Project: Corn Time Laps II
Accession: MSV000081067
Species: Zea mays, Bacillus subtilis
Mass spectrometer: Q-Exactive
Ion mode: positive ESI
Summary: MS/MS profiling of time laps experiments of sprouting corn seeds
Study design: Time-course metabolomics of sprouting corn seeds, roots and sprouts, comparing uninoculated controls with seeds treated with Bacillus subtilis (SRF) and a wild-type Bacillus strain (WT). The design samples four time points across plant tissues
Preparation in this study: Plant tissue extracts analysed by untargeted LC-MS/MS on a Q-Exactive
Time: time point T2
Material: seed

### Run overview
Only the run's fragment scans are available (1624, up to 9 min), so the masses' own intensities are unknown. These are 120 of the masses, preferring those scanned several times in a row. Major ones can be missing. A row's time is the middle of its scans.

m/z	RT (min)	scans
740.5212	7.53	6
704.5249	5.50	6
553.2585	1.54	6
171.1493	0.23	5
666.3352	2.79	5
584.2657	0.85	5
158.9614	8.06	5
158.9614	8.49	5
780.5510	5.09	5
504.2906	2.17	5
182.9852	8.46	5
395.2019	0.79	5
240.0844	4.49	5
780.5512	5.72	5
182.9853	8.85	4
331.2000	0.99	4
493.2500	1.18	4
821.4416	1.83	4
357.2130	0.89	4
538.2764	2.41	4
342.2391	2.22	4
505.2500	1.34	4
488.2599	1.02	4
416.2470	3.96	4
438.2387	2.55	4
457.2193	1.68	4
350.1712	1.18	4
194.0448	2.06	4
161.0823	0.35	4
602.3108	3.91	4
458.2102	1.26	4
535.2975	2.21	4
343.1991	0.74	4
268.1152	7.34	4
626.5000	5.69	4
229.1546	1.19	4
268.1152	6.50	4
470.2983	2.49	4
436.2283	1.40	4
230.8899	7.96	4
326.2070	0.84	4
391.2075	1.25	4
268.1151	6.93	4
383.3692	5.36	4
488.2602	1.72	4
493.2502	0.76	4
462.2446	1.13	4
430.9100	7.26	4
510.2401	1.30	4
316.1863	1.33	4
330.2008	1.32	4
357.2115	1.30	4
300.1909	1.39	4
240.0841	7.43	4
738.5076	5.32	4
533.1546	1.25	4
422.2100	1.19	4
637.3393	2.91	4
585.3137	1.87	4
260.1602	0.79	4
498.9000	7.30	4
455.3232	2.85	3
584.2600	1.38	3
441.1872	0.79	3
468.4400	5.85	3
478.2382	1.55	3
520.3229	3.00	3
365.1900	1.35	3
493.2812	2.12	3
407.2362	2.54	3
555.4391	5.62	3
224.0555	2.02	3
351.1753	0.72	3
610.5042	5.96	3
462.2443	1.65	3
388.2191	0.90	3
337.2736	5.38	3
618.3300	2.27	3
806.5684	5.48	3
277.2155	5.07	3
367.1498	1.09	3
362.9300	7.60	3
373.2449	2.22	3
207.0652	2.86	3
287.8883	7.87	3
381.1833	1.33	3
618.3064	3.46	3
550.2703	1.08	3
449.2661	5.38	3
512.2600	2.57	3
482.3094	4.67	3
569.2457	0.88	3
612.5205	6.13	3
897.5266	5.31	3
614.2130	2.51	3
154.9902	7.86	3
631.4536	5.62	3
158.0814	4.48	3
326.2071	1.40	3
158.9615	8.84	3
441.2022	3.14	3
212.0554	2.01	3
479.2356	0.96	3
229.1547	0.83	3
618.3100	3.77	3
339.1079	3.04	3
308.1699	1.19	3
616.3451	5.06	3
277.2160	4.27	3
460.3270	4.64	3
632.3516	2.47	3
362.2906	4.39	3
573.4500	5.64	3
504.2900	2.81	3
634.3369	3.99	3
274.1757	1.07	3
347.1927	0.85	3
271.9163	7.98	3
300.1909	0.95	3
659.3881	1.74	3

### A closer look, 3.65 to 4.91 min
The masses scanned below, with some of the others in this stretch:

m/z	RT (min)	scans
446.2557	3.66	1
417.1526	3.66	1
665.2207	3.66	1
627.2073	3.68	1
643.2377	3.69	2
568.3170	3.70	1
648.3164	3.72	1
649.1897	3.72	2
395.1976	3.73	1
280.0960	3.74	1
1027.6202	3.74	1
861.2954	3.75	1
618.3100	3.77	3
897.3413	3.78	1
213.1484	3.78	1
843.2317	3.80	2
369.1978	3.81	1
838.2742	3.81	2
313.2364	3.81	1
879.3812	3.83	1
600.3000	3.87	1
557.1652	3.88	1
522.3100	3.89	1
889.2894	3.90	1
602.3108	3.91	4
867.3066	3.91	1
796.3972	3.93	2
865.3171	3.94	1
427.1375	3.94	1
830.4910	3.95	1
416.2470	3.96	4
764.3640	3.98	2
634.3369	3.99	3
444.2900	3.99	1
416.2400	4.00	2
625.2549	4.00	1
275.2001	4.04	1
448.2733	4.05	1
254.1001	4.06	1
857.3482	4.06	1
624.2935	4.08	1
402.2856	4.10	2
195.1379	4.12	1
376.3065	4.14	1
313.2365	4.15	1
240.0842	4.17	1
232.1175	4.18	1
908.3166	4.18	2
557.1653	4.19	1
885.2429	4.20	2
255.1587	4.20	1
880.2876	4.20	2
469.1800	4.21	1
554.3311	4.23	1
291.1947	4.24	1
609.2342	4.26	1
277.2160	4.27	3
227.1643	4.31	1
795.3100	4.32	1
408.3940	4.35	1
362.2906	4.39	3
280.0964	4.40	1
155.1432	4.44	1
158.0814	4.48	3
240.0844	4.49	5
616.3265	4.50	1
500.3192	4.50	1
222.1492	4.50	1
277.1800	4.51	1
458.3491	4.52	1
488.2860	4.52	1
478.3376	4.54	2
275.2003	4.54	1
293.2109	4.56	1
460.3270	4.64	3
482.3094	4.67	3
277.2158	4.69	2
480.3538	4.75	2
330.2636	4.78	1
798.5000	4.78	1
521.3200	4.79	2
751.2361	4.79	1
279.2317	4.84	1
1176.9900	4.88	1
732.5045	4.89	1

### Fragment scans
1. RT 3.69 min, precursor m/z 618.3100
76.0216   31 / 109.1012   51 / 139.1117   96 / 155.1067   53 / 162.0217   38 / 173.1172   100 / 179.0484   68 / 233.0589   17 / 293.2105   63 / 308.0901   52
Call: C28H48N3O10S+; most likely C28H47N3O10S as [M+H]+. No structure assigned. Estimated probability 0.71. Likely class: Carboxylic acids and derivatives.
Fragment ions: 76.0216 C2H6NS+; 109.1012 C8H13+; 139.1117 C9H15O+; 155.1067 C9H15O2+; 162.0217 C5H8NO3S+; 173.1172 C9H17O3+; 293.2105 C18H29O3+

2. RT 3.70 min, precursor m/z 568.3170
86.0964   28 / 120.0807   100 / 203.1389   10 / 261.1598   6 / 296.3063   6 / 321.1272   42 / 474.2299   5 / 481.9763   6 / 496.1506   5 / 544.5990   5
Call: Small ions: 120.0807 C8H10N+, 86.0964 C5H12N+. Often a marker: 120.0807 (phenylalanine immonium), 86.0964 (leucine or isoleucine immonium); isomers are possible.

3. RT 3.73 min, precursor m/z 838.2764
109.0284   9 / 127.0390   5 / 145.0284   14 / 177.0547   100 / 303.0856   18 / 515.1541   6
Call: Smiglaside C (Not validated), COc1cc(C=CC(=O)OCC2OC(CO)(OC3OC(COC(C)=O)C(OC(C)=O)C(O)C3OC(C)=O)C(OC(=O)C=Cc3ccc(O)c(OC)c3)C2O)ccc1O or a close isomer (C38H44O20, [M+NH4]+). Estimated probability 0.99. Likely class: Carboxylic acids and derivatives.
Ranked candidates for C38H44O20 [M+NH4]+: Smiglaside C (Not validated), COc1cc(C=CC(=O)OCC2OC(CO)(OC3OC(COC(C)=O)C(OC(C)=O)C(O)C3OC(C)=O)C(OC(=O)C=Cc3ccc(O)c(OC)c3)C2O)ccc1O, p=0.35; COc1cc(C=CC(=O)OCC2OC(COC(C)=O)(OC3OC(COC(C)=O)C(O)C(O)C3O)C(OC(=O)C=Cc3ccc(O)c(OC)c3)C2OC(C)=O)ccc1O, p=0.03; not listed, p=0.62
Fragment ions: 109.0284 C6H5O2+; 127.0390 C6H7O3+; 145.0284 C9H5O2+; 177.0547 C10H9O3+; 303.0856 C16H15O6+; 515.1541 C26H27O11+

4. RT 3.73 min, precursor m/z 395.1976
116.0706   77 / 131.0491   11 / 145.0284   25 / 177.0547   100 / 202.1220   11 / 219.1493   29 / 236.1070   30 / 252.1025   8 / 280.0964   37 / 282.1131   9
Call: Best ion formula, uncertain: C23H27N2O4+. Estimated probability 0.61.
Fragment ions: 116.0706 C5H10NO2+; 131.0491 C9H7O+; 145.0284 C9H5O2+; 177.0547 C10H9O3+; 202.1220 C13H16NO+ (loss of C10H11NO3); 219.1493 C13H19N2O+ (loss of C10H8O3); 236.1070 C16H14NO+ (loss of C7H13NO3); 252.1025 C16H14NO2+ (loss of C7H13NO2); 280.0964 C17H14NO3+ (loss of C6H13NO); 282.1131 C17H16NO3+ (loss of C6H11NO)

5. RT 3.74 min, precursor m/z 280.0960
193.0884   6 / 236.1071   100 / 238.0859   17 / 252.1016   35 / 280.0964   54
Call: Best ion formula, uncertain: C17H14NO3+. Estimated probability 0.69.
Fragment ions: 236.1071 C16H14NO+ (loss of CO2); 238.0859 C15H12NO2+ (loss of C2H2O); 252.1016 C16H14NO2+ (loss of CO); 280.0964 C17H14NO3+ precursor

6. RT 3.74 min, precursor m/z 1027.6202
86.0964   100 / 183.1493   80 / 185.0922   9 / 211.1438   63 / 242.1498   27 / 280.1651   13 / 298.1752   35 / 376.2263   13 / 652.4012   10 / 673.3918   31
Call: Best ion formula, uncertain: C51H83N10O12+. Estimated probability 0.63.
Fragment ions: 86.0964 C5H12N+; 183.1493 C10H19N2O+; 185.0922 C8H13N2O3+; 211.1438 C11H19N2O2+; 242.1498 C11H20N3O3+; 280.1651 C14H22N3O3+

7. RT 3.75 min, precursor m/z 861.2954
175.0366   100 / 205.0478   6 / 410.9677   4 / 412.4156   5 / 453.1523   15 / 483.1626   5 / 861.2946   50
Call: Best ion formula, uncertain: C43H50NaO17+. Estimated probability 0.66.
Fragment ions: 175.0366 C8H8NaO3+; 205.0478 C9H10NaO4+; 861.2946 C43H50NaO17+ precursor

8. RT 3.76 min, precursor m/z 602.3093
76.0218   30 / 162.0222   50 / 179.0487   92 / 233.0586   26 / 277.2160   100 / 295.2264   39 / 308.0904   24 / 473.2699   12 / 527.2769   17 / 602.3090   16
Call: C28H48N3O9S+; most likely C28H47N3O9S as [M+H]+. No structure assigned. Estimated probability 0.73.
Ranked candidates for C28H47N3O9S [M+H]+: CCCCCC(=O)CC(C=CCCCCCCCC(=O)O)SCC(NC(=O)CCC(N)C(=O)O)C(=O)NCC(=O)O (in silico), p=0.06; CCCCCC=CC(CC(=O)CCCCCCCC(=O)O)SCC(NC(=O)CCC(N)C(=O)O)C(=O)NCC(=O)O (in silico), p=0.06; not listed, p=0.88
Fragment ions: 76.0218 C2H6NS+; 162.0222 C5H8NO3S+; 277.2160 C18H29O2+; 295.2264 C18H31O3+; 473.2699 C23H41N2O6S+ (loss of C5H7NO3); 527.2769 C26H43N2O7S+ (loss of C2H5NO2); 602.3090 C28H48N3O9S+ precursor

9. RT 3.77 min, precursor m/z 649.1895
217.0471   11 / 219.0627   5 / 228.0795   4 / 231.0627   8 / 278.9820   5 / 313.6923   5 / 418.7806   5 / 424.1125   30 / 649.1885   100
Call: C32H34NaO13+; most likely C32H34O13 as [M+Na]+. No structure assigned. A better scan would help confirm this. Estimated probability 0.76.
Ranked candidates for C32H34O13 [M+Na]+: COc1cc(C(=O)C(CO)Oc2c(OC)cc(C3Oc4c(OC)cc(C=CC(=O)O)cc4C3CO)cc2OC)cc(OC)c1O (in silico), p=0.11; not listed, p=0.89
Fragment ions: 217.0471 C10H10NaO4+; 219.0627 C10H12NaO4+; 228.0795 C14H12O3+•; 231.0627 C11H12NaO4+; 649.1885 C32H34NaO13+ precursor

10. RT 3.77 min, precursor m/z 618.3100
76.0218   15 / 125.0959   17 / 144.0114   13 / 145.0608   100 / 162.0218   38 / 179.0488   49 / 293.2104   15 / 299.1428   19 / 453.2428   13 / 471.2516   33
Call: Best ion formula, uncertain: C28H48N3O10S+. Estimated probability 0.56.
Fragment ions: 76.0218 C2H6NS+; 125.0959 C8H13O+; 144.0114 C5H6NO2S+; 145.0608 C5H9N2O3+; 162.0218 C5H8NO3S+; 293.2104 C18H29O3+

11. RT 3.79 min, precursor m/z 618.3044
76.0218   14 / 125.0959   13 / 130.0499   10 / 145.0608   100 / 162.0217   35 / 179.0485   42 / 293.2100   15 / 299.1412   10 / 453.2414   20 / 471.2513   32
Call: Best ion formula, uncertain: C28H48N3O10S+. Estimated probability 0.56.
Fragment ions: 76.0218 C2H6NS+; 125.0959 C8H13O+; 130.0499 C5H8NO3+; 145.0608 C5H9N2O3+; 162.0217 C5H8NO3S+; 293.2100 C18H29O3+

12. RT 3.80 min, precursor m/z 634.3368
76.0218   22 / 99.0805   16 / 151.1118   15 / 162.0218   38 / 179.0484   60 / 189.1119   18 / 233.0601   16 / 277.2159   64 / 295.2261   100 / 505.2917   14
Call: C29H52N3O10S+; most likely C29H51N3O10S as [M+H]+. No structure assigned. Estimated probability 0.88. Likely class: Carboxylic acids and derivatives. A better scan would help confirm this.
Ranked candidates for C29H51N3O10S [M+H]+: CCCCCC(O)C(CC(=O)CCCCCCCCC(=O)OC)SCC(NC(=O)CCC(N)C(=O)O)C(=O)NCC(=O)O (in silico), p=0.11; CCCCCC(=O)CC(SCC(NC(=O)CCC(N)C(=O)O)C(=O)NCC(=O)O)C(O)CCCCCCCCC(=O)OC (in silico), p=0.04; not listed, p=0.85
Fragment ions: 76.0218 C2H6NS+; 99.0805 C6H11O+; 151.1118 C10H15O+; 162.0218 C5H8NO3S+; 189.1119 C9H17O4+; 277.2159 C18H29O2+; 295.2261 C18H31O3+

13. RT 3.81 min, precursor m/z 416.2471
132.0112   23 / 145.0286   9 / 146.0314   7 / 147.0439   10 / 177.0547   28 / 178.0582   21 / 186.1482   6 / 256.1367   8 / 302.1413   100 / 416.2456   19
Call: Best ion formula, uncertain: C21H38NO5S+. A better scan would help confirm this. Estimated probability 0.57.
Fragment ions: 132.0112 C4H6NO2S+; 145.0286 C9H5O2+; 147.0439 C9H7O2+; 177.0547 C10H9O3+; 186.1482 C10H20NO2+; 256.1367 C13H22NO2S+ (loss of C8H16O3); 302.1413 C14H24NO4S+ (loss of C7H14O); 416.2456 C21H38NO5S+ precursor

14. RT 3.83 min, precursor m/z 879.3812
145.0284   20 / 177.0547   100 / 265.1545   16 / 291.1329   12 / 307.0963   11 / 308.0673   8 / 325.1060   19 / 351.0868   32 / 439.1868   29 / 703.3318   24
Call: C48H55N4O12+; most likely C48H54N4O12 as [M+H]+. No structure assigned. A better scan would help confirm this. Estimated probability 0.83.
Fragment ions: 145.0284 C9H5O2+; 177.0547 C10H9O3+; 265.1545 C14H21N2O3+; 291.1329 C15H19N2O4+; 308.0673 C16H10N3O4+; 439.1868 C24H27N2O6+

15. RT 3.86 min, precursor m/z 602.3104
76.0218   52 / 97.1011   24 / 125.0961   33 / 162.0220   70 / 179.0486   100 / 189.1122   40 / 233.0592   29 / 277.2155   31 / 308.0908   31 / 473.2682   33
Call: C28H48N3O9S+; most likely C28H47N3O9S as [M+H]+. No structure assigned. Estimated probability 0.75. Likely class: Carboxylic acids and derivatives.
Ranked candidates for C28H47N3O9S [M+H]+: CCCCCC(=O)CC(C=CCCCCCCCC(=O)O)SCC(NC(=O)CCC(N)C(=O)O)C(=O)NCC(=O)O (in silico), p=0.06; CCCCCC=CC(CC(=O)CCCCCCCC(=O)O)SCC(NC(=O)CCC(N)C(=O)O)C(=O)NCC(=O)O (in silico), p=0.06; not listed, p=0.88
Fragment ions: 76.0218 C2H6NS+; 97.1011 C7H13+; 125.0961 C8H13O+; 162.0220 C5H8NO3S+; 189.1122 C9H17O4+; 277.2155 C18H29O2+; 473.2682 C23H41N2O6S+ (loss of C5H7NO3)

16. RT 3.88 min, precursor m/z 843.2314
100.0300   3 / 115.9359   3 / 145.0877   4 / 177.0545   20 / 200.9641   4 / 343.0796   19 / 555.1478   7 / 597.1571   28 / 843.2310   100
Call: Elutes with scan 3, and together they fit one molecule, C38H44O20, as [M+NH4]+ there and [M+Na]+ here. From this scan alone: Tentatively COc1cc(C=CC(=O)OCC2OC(COC(C)=O)(OC3OC(COC(C)=O)C(O)C(O)C3OC(C)=O)C(OC(=O)C=Cc3ccc(O)c(OC)c3)C2O)ccc1O or a related isomer (C38H44O20, [M+Na]+). Estimated probability 0.52. Likely class: Carboxylic acids and derivatives.
Fragment ions: 177.0545 C10H9O3+; 200.9641 C4H2NaO8+; 843.2310 C38H44NaO20+ precursor

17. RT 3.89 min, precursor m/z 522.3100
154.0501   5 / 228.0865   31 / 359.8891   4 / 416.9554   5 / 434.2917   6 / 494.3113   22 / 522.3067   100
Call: Ranked ion formulas (unconfirmed): C25H48NO8S+, score 0.25.

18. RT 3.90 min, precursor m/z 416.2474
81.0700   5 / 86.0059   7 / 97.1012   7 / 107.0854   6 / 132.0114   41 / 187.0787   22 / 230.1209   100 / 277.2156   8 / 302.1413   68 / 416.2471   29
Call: Best ion formula, uncertain: C21H38NO5S+. A better scan would help confirm this. Estimated probability 0.67.
Ranked candidates for C21H37NO5S [M+H]+: CCCCCC=CC(CC(=O)CCCCCCCC(=O)O)SCC(N)C(=O)O (in silico), p=0.10; not listed, p=0.90
Fragment ions: 81.0700 C6H9+; 86.0059 C3H4NS+; 97.1012 C7H13+; 107.0854 C8H11+; 132.0114 C4H6NO2S+; 187.0787 C9H15O2S+; 230.1209 C11H20NO2S+ (loss of C10H18O3); 277.2156 C18H29O2+ (loss of C3H9NO3S); 302.1413 C14H24NO4S+ (loss of C7H14O); 416.2471 C21H38NO5S+ precursor

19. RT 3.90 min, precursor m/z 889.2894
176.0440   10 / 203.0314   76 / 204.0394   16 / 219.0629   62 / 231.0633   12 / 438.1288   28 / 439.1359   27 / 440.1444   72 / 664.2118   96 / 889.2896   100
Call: C44H50NaO18+; most likely C44H50O18 as [M+Na]+. No structure assigned. Estimated probability 0.81.
Ranked candidates for C44H50O18 [M+Na]+: COc1cc(C(=O)C(CO)Oc2c(OC)cc(C3OCC4C(c5cc(OC)c(OC(CO)C(=O)c6cc(OC)c(O)c(OC)c6)c(OC)c5)OCC34)cc2OC)cc(OC)c1O (in silico), p=0.20; not listed, p=0.80
Fragment ions: 176.0440 C8H9NaO3+•; 203.0314 C9H8NaO4+; 204.0394 C9H9NaO4+•; 219.0629 C10H12NaO4+; 231.0633 C11H12NaO4+; 889.2896 C44H50NaO18+ precursor

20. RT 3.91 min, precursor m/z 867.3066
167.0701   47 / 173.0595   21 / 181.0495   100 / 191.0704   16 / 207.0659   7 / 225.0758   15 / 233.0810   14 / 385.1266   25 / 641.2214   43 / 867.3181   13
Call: Elutes with scan 19, and together they fit one molecule, C44H50O18, as [M+Na]+ there and [M+H]+ here. The ion is then C44H51O18+.
Ranked candidates for C44H50O18 [M+H]+: COc1cc(C(=O)C(CO)Oc2c(OC)cc(C3OCC4C(c5cc(OC)c(OC(CO)C(=O)c6cc(OC)c(O)c(OC)c6)c(OC)c5)OCC34)cc2OC)cc(OC)c1O (in silico), p=0.13; not listed, p=0.87
Fragment ions: 167.0701 C9H11O3+; 173.0595 C11H9O2+; 181.0495 C9H9O4+; 191.0704 C11H11O3+; 207.0659 C11H11O4+; 225.0758 C11H13O5+; 233.0810 C13H13O4+; 385.1266 C21H21O7+; 641.2214 C33H37O13+

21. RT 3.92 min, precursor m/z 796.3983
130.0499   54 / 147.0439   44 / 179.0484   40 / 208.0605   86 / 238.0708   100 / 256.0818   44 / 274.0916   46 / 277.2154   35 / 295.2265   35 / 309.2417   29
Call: Small ions: 130.0499 C5H8NO3+.

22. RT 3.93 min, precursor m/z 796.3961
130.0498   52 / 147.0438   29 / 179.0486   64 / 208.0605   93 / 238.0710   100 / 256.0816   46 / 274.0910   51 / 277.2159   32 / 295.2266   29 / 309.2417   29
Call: Small ions: 130.0498 C5H8NO3+.

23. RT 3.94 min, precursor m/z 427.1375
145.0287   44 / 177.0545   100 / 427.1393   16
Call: Best ion formula, uncertain: C23H23O8+. A better scan would help confirm this. Estimated probability 0.81.
Ranked candidates: Diferuloyl glycerol, COc1cc(C=CC(=O)OCC(O)COC(=O)C=Cc2ccc(O)c(OC)c2)ccc1O as [M+H-H2O]+, p=0.17; COc1cc(C=CC(=O)C(CC(=O)O)=C(O)C=Cc2ccc(O)c(OC)c2)ccc1O as [M+H]+, p=0.04; 1,2-diferuloyl-glycerol, COc1cc(C=CC(=O)OCC(CO)OC(=O)C=Cc2ccc(O)c(OC)c2)ccc1O as [M+H-H2O]+, p=0.03; not listed, p=0.76
Fragment ions: 145.0287 C9H5O2+; 177.0545 C10H9O3+; 427.1393 C23H23O8+ precursor

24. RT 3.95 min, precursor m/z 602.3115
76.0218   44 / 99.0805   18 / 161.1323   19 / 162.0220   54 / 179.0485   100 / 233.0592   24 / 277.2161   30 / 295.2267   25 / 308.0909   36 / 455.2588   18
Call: C28H48N3O9S+; most likely C28H47N3O9S as [M+H]+. No structure assigned. Estimated probability 0.80. Likely class: Carboxylic acids and derivatives.
Fragment ions: 76.0218 C2H6NS+; 99.0805 C6H11O+; 161.1323 C12H17+; 162.0220 C5H8NO3S+; 277.2161 C18H29O2+; 295.2267 C18H31O3+; 455.2588 C23H39N2O5S+ (loss of C5H9NO4)

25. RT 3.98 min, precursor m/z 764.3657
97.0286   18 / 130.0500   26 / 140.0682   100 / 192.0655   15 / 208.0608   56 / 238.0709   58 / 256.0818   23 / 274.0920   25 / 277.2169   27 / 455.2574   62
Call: Small ions: 130.0500 C5H8NO3+.

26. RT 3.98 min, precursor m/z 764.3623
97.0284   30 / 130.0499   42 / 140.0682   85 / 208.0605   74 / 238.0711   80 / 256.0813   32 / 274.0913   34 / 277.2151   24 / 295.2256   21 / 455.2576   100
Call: Small ions: 130.0499 C5H8NO3+.

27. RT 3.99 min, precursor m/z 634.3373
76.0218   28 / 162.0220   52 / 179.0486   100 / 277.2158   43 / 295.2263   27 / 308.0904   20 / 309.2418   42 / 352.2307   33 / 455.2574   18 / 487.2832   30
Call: Best ion formula, uncertain: C29H52N3O10S+. Estimated probability 0.59.
Ranked candidates for C29H51N3O10S [M+H]+: CCCCCC(O)C(CC(=O)CCCCCCCCC(=O)OC)SCC(NC(=O)CCC(N)C(=O)O)C(=O)NCC(=O)O (in silico), p=0.08; CCCCCCC(=O)CC(SCC(NC(=O)CCC(N)C(=O)O)C(=O)NCC(=O)O)C(O)CCCCCCCC(=O)OC (in silico), p=0.04; not listed, p=0.88
Fragment ions: 76.0218 C2H6NS+; 162.0220 C5H8NO3S+; 277.2158 C18H29O2+; 295.2263 C18H31O3+; 309.2418 C19H33O3+

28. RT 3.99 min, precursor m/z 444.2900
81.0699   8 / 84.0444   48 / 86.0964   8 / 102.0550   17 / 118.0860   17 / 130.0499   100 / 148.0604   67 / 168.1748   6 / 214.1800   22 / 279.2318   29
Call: Small ions: 168.1748 C11H22N+, 130.0499 C5H8NO3+, 118.0860 C5H12NO2+, 102.0550 C4H8NO2+, 86.0964 C5H12N+, 84.0444 C4H6NO+, 81.0699 C6H9+. Often a marker: 84.0444 (glutamate or glutamine fragment); isomers are possible. Ranked ion formulas (unconfirmed): C22H42N3O4S+, score 0.09.

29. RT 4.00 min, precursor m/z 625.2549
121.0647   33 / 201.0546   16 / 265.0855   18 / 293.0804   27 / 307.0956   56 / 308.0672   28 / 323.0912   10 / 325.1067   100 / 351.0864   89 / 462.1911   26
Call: [M+H]+ of C36H36N2O8; probably Grossamide or its isomer, COc1cc(C2Oc3c(OC)cc(C=CC(=O)NCCc4ccc(O)cc4)cc3C2C(=O)NCCc2ccc(O)cc2)ccc1O or a near isomer. Estimated probability 0.86.
Ranked candidates for C36H36N2O8 [M+H]+: Grossamide or its isomer, COc1cc(C2Oc3c(OC)cc(C=CC(=O)NCCc4ccc(O)cc4)cc3C2C(=O)NCCc2ccc(O)cc2)ccc1O, p=0.36; COc1cc(C=C(C(=O)NCCc2ccc(O)cc2)C(=Cc2ccc(O)c(OC)c2)C(=O)NCCc2ccc(O)cc2)ccc1O, p=0.05; COc1cc(O)cc(C2Oc3c(OC)cc(C=CC(=O)NCCc4ccc(O)cc4)cc3C2C(=O)NCCc2ccc(O)cc2)c1, p=0.03; not listed, p=0.56
Fragment ions: 121.0647 C8H9O+; 201.0546 C12H9O3+; 265.0855 C17H13O3+; 293.0804 C18H13O4+; 307.0956 C19H15O4+; 308.0672 C18H12O5+•; 323.0912 C19H15O5+; 325.1067 C19H17O5+; 351.0864 C20H15O6+; 462.1911 C27H28NO6+ (loss of C9H9NO2)

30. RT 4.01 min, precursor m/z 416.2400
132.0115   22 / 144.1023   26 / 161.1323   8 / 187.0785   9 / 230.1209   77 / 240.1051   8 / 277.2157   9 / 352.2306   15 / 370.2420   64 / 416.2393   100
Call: Small ions: 161.1323 C12H17+.

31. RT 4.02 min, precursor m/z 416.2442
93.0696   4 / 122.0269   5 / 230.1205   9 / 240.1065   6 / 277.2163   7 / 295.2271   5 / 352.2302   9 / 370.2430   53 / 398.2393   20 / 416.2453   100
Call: Best ion formula, uncertain: C21H38NO5S+. Estimated probability 0.51.
Fragment ions: 93.0696 C7H9+; 122.0269 C3H8NO2S+; 230.1205 C11H20NO2S+ (loss of C10H18O3); 240.1065 C12H18NO2S+ (loss of C9H20O3); 277.2163 C18H29O2+ (loss of C3H9NO3S); 295.2271 C18H31O3+ (loss of C3H7NO2S); 352.2302 C20H34NO2S+ (loss of CH2O2 + H2O); 370.2430 C20H36NO3S+ (loss of CH2O2); 416.2453 C21H38NO5S+ precursor

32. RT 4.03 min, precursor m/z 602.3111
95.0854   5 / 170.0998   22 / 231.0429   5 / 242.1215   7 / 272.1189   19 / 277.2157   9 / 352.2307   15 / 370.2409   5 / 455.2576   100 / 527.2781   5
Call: Best ion formula, uncertain: C28H48N3O9S+. Estimated probability 0.73. Likely class: Carboxylic acids and derivatives. A better scan would help confirm this.
Fragment ions: 95.0854 C7H11+; 170.0998 C9H16NS+; 242.1215 C12H20NO2S+; 272.1189 C18H14N3+; 277.2157 C18H29O2+; 527.2781 C26H43N2O7S+ (loss of C2H5NO2)

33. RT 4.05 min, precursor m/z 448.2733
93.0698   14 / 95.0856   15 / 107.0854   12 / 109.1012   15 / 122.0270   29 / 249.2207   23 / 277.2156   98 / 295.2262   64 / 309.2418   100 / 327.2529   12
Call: Best ion formula, uncertain: C22H42NO6S+. Estimated probability 0.56.
Fragment ions: 93.0698 C7H9+; 95.0856 C7H11+; 107.0854 C8H11+; 109.1012 C8H13+; 122.0270 C3H8NO2S+; 249.2207 C17H29O+ (loss of C5H13NO5S); 277.2156 C18H29O2+; 295.2262 C18H31O3+ (loss of C4H11NO3S); 309.2418 C19H33O3+ (loss of C3H9NO3S); 327.2529 C19H35O4+ (loss of C3H7NO2S)

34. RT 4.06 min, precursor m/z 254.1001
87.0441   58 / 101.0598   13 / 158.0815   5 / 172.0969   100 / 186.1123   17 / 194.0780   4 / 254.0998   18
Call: [M+Na]+ of C10H17NO5; best candidate, uncertain: 2-[acetyl(2-acetyloxyethyl)amino]ethyl acetate, CC(=O)OCCN(CCOC(C)=O)C(C)=O. Estimated probability 0.65. Likely class: Carboxylic acids and derivatives.
Ranked candidates for C10H17NO5 [M+Na]+: 2-[acetyl(2-acetyloxyethyl)amino]ethyl acetate, CC(=O)OCCN(CCOC(C)=O)C(C)=O, p=0.65; not listed, p=0.35
Fragment ions: 87.0441 C4H7O2+ (loss of C6H10NNaO3); 101.0598 C5H9O2+ (loss of C5H8NNaO3); 158.0815 C7H12NO3+ (loss of C3H5NaO2); 172.0969 C8H14NO3+ (loss of C2H3NaO2); 186.1123 C9H16NO3+ (loss of CHNaO2); 194.0780 C8H13NNaO3+ (loss of C2H4O2); 254.0998 C10H17NNaO5+ precursor

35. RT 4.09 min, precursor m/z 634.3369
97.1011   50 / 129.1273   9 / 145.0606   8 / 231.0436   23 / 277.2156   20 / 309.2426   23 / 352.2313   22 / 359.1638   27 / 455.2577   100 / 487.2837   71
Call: C29H52N3O10S+; most likely C29H51N3O10S as [M+H]+. No structure assigned. Estimated probability 0.77.
Fragment ions: 97.1011 C7H13+; 129.1273 C8H17O+; 145.0606 C5H9N2O3+; 277.2156 C18H29O2+; 309.2426 C19H33O3+

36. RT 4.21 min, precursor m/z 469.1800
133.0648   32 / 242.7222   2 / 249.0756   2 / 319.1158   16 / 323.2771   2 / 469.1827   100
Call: Best ion formula, uncertain: C24H30NaO8+. A better scan would help confirm this. Estimated probability 0.86.
Fragment ions: 133.0648 C9H9O+; 249.0756 C13H13O5+; 469.1827 C24H30NaO8+ precursor

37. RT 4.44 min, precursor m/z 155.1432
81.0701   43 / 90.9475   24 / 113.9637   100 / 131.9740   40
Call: C10H19O+; most likely C10H18O as [M+H]+. No structure assigned. Much of the strong signal is not assigned to this ion.

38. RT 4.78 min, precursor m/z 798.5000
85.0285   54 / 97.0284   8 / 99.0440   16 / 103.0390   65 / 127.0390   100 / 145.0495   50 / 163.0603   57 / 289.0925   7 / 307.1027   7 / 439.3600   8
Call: C42H72NO13+; most likely C42H68O13 as [M+NH4]+. No structure assigned. Estimated probability 0.88.
Fragment ions: 85.0285 C4H5O2+; 97.0284 C5H5O2+; 99.0440 C5H7O2+; 103.0390 C4H7O3+; 127.0390 C6H7O3+; 145.0495 C6H9O4+; 163.0603 C6H11O5+; 289.0925 C12H17O8+; 307.1027 C12H19O9+; 439.3600 C30H47O2+

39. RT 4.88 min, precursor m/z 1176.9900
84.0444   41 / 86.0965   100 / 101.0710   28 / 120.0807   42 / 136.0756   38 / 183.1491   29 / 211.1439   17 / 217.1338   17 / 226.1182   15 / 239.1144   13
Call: Small ions: 120.0807 C8H10N+, 101.0710 C4H9N2O+, 86.0965 C5H12N+, 84.0444 C4H6NO+. Often a marker: 120.0807 (phenylalanine immonium), 86.0965 (leucine or isoleucine immonium), 84.0444 (glutamate or glutamine fragment); isomers are possible.

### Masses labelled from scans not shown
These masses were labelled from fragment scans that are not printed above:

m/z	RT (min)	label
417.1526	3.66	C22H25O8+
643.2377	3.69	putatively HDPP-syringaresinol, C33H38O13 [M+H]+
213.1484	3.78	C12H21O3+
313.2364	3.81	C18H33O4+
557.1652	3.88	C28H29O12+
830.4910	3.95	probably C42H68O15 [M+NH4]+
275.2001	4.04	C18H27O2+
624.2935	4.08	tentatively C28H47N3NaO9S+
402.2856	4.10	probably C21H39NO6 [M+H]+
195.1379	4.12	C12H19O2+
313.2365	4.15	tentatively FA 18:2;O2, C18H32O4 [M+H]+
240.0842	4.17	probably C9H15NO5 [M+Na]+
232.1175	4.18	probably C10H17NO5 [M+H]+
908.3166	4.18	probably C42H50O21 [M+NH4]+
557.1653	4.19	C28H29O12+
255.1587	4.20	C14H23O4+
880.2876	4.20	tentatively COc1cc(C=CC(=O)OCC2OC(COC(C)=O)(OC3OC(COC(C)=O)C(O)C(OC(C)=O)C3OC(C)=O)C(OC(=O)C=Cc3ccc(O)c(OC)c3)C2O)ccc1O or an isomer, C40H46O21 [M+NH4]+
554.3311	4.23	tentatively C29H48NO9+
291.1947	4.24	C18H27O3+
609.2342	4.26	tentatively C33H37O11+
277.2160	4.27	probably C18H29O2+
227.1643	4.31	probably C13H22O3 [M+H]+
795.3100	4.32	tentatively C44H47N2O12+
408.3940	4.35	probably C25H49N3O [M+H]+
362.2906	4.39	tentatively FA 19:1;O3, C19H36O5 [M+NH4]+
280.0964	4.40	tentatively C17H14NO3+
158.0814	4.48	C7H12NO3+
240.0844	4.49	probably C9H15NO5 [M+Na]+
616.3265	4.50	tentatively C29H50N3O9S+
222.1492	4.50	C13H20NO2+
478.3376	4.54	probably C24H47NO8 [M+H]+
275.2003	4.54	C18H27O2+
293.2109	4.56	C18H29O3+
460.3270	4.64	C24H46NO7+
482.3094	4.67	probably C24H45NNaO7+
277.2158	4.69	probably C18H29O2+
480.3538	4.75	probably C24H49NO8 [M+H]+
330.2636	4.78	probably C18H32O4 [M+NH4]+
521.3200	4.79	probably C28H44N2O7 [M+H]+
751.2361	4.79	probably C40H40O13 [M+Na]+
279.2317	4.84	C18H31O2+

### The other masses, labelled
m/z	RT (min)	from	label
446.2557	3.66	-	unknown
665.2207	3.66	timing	probably [M+Na]+ of the molecule that gives 643.2377 (putatively HDPP-syringaresinol)
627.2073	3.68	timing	probably [M+H]+ of the molecule that gives 649.1897 (C32H34O13)
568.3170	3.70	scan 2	unknown
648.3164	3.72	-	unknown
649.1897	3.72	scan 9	probably C32H34O13 [M+Na]+
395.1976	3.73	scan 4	tentatively C23H27N2O4+
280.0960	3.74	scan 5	tentatively C17H14NO3+
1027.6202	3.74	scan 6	tentatively C51H83N10O12+
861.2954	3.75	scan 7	tentatively C43H50NaO17+
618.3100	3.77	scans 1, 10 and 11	probably C28H47N3O10S [M+H]+
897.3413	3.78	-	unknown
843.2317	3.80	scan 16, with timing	tentatively COc1cc(C=CC(=O)OCC2OC(COC(C)=O)(OC3OC(COC(C)=O)C(O)C(O)C3OC(C)=O)C(OC(=O)C=Cc3ccc(O)c(OC)c3)C2O)ccc1O or an isomer, C38H44O20 [M+Na]+, though it may just be [M+Na]+ of the molecule that gives 838.2742 (Smiglaside C (Not validated) or an isomer)
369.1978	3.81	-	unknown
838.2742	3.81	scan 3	Smiglaside C (Not validated) or an isomer, C38H44O20 [M+NH4]+
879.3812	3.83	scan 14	probably C48H54N4O12 [M+H]+
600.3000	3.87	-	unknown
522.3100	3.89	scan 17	unknown
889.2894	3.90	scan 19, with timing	probably [M+Na]+ of the molecule that gives 867.3066 (C44H50O18)
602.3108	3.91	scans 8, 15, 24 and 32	probably C28H47N3O9S [M+H]+
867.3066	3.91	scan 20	probably C44H50O18 [M+H]+
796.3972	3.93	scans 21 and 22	unknown
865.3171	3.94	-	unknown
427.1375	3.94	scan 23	tentatively C23H23O8+
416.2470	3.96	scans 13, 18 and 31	tentatively C21H38NO5S+
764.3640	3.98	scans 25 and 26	unknown
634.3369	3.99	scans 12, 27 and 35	probably C29H51N3O10S [M+H]+
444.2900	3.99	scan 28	unknown
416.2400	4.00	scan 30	unknown
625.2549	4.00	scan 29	likely Grossamide or its isomer, C36H36N2O8 [M+H]+
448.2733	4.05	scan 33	tentatively C22H42NO6S+
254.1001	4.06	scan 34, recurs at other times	tentatively 2-[acetyl(2-acetyloxyethyl)amino]ethyl acetate, C10H17NO5 [M+Na]+, usually a lab contaminant (perhaps background, or a peak's tail)
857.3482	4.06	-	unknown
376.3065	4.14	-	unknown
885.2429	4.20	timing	probably [M+Na]+ of the molecule that gives 880.2876 (C40H46O21)
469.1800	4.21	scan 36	tentatively C24H30NaO8+
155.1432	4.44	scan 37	probably C10H18O [M+H]+ (the spectrum may be mixed)
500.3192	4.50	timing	probably [M+Na]+ of the molecule that gives 478.3376 (C24H47NO8)
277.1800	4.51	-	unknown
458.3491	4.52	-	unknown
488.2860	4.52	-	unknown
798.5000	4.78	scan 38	probably C42H68O13 [M+NH4]+
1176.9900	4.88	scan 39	unknown
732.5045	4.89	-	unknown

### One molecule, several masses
- At 3.69 min, 2 masses probably come from one molecule, putatively HDPP-syringaresinol (C33H38O13): 643.2377 [M+H]+ and 665.2207 [M+Na]+.
- At 3.72 min, 2 masses probably come from one molecule, C32H34O13: 649.1897 [M+Na]+ and 627.2073 [M+H]+.
- At 3.91 min, 2 masses probably come from one molecule, C44H50O18: 867.3066 [M+H]+ and 889.2894 [M+Na]+.
- At 4.20 min, 2 masses probably come from one molecule, tentatively COc1cc(C=CC(=O)OCC2OC(COC(C)=O)(OC3OC(COC(C)=O)C(O)C(OC(C)=O)C3OC(C)=O)C(OC(=O)C=Cc3ccc(O)c(OC)c3)C2O)ccc1O or an isomer (C40H46O21): 880.2876 [M+NH4]+ and 885.2429 [M+Na]+.
- At 4.54 min, 2 masses probably come from one molecule, C24H47NO8: 478.3376 [M+H]+ and 500.3192 [M+Na]+.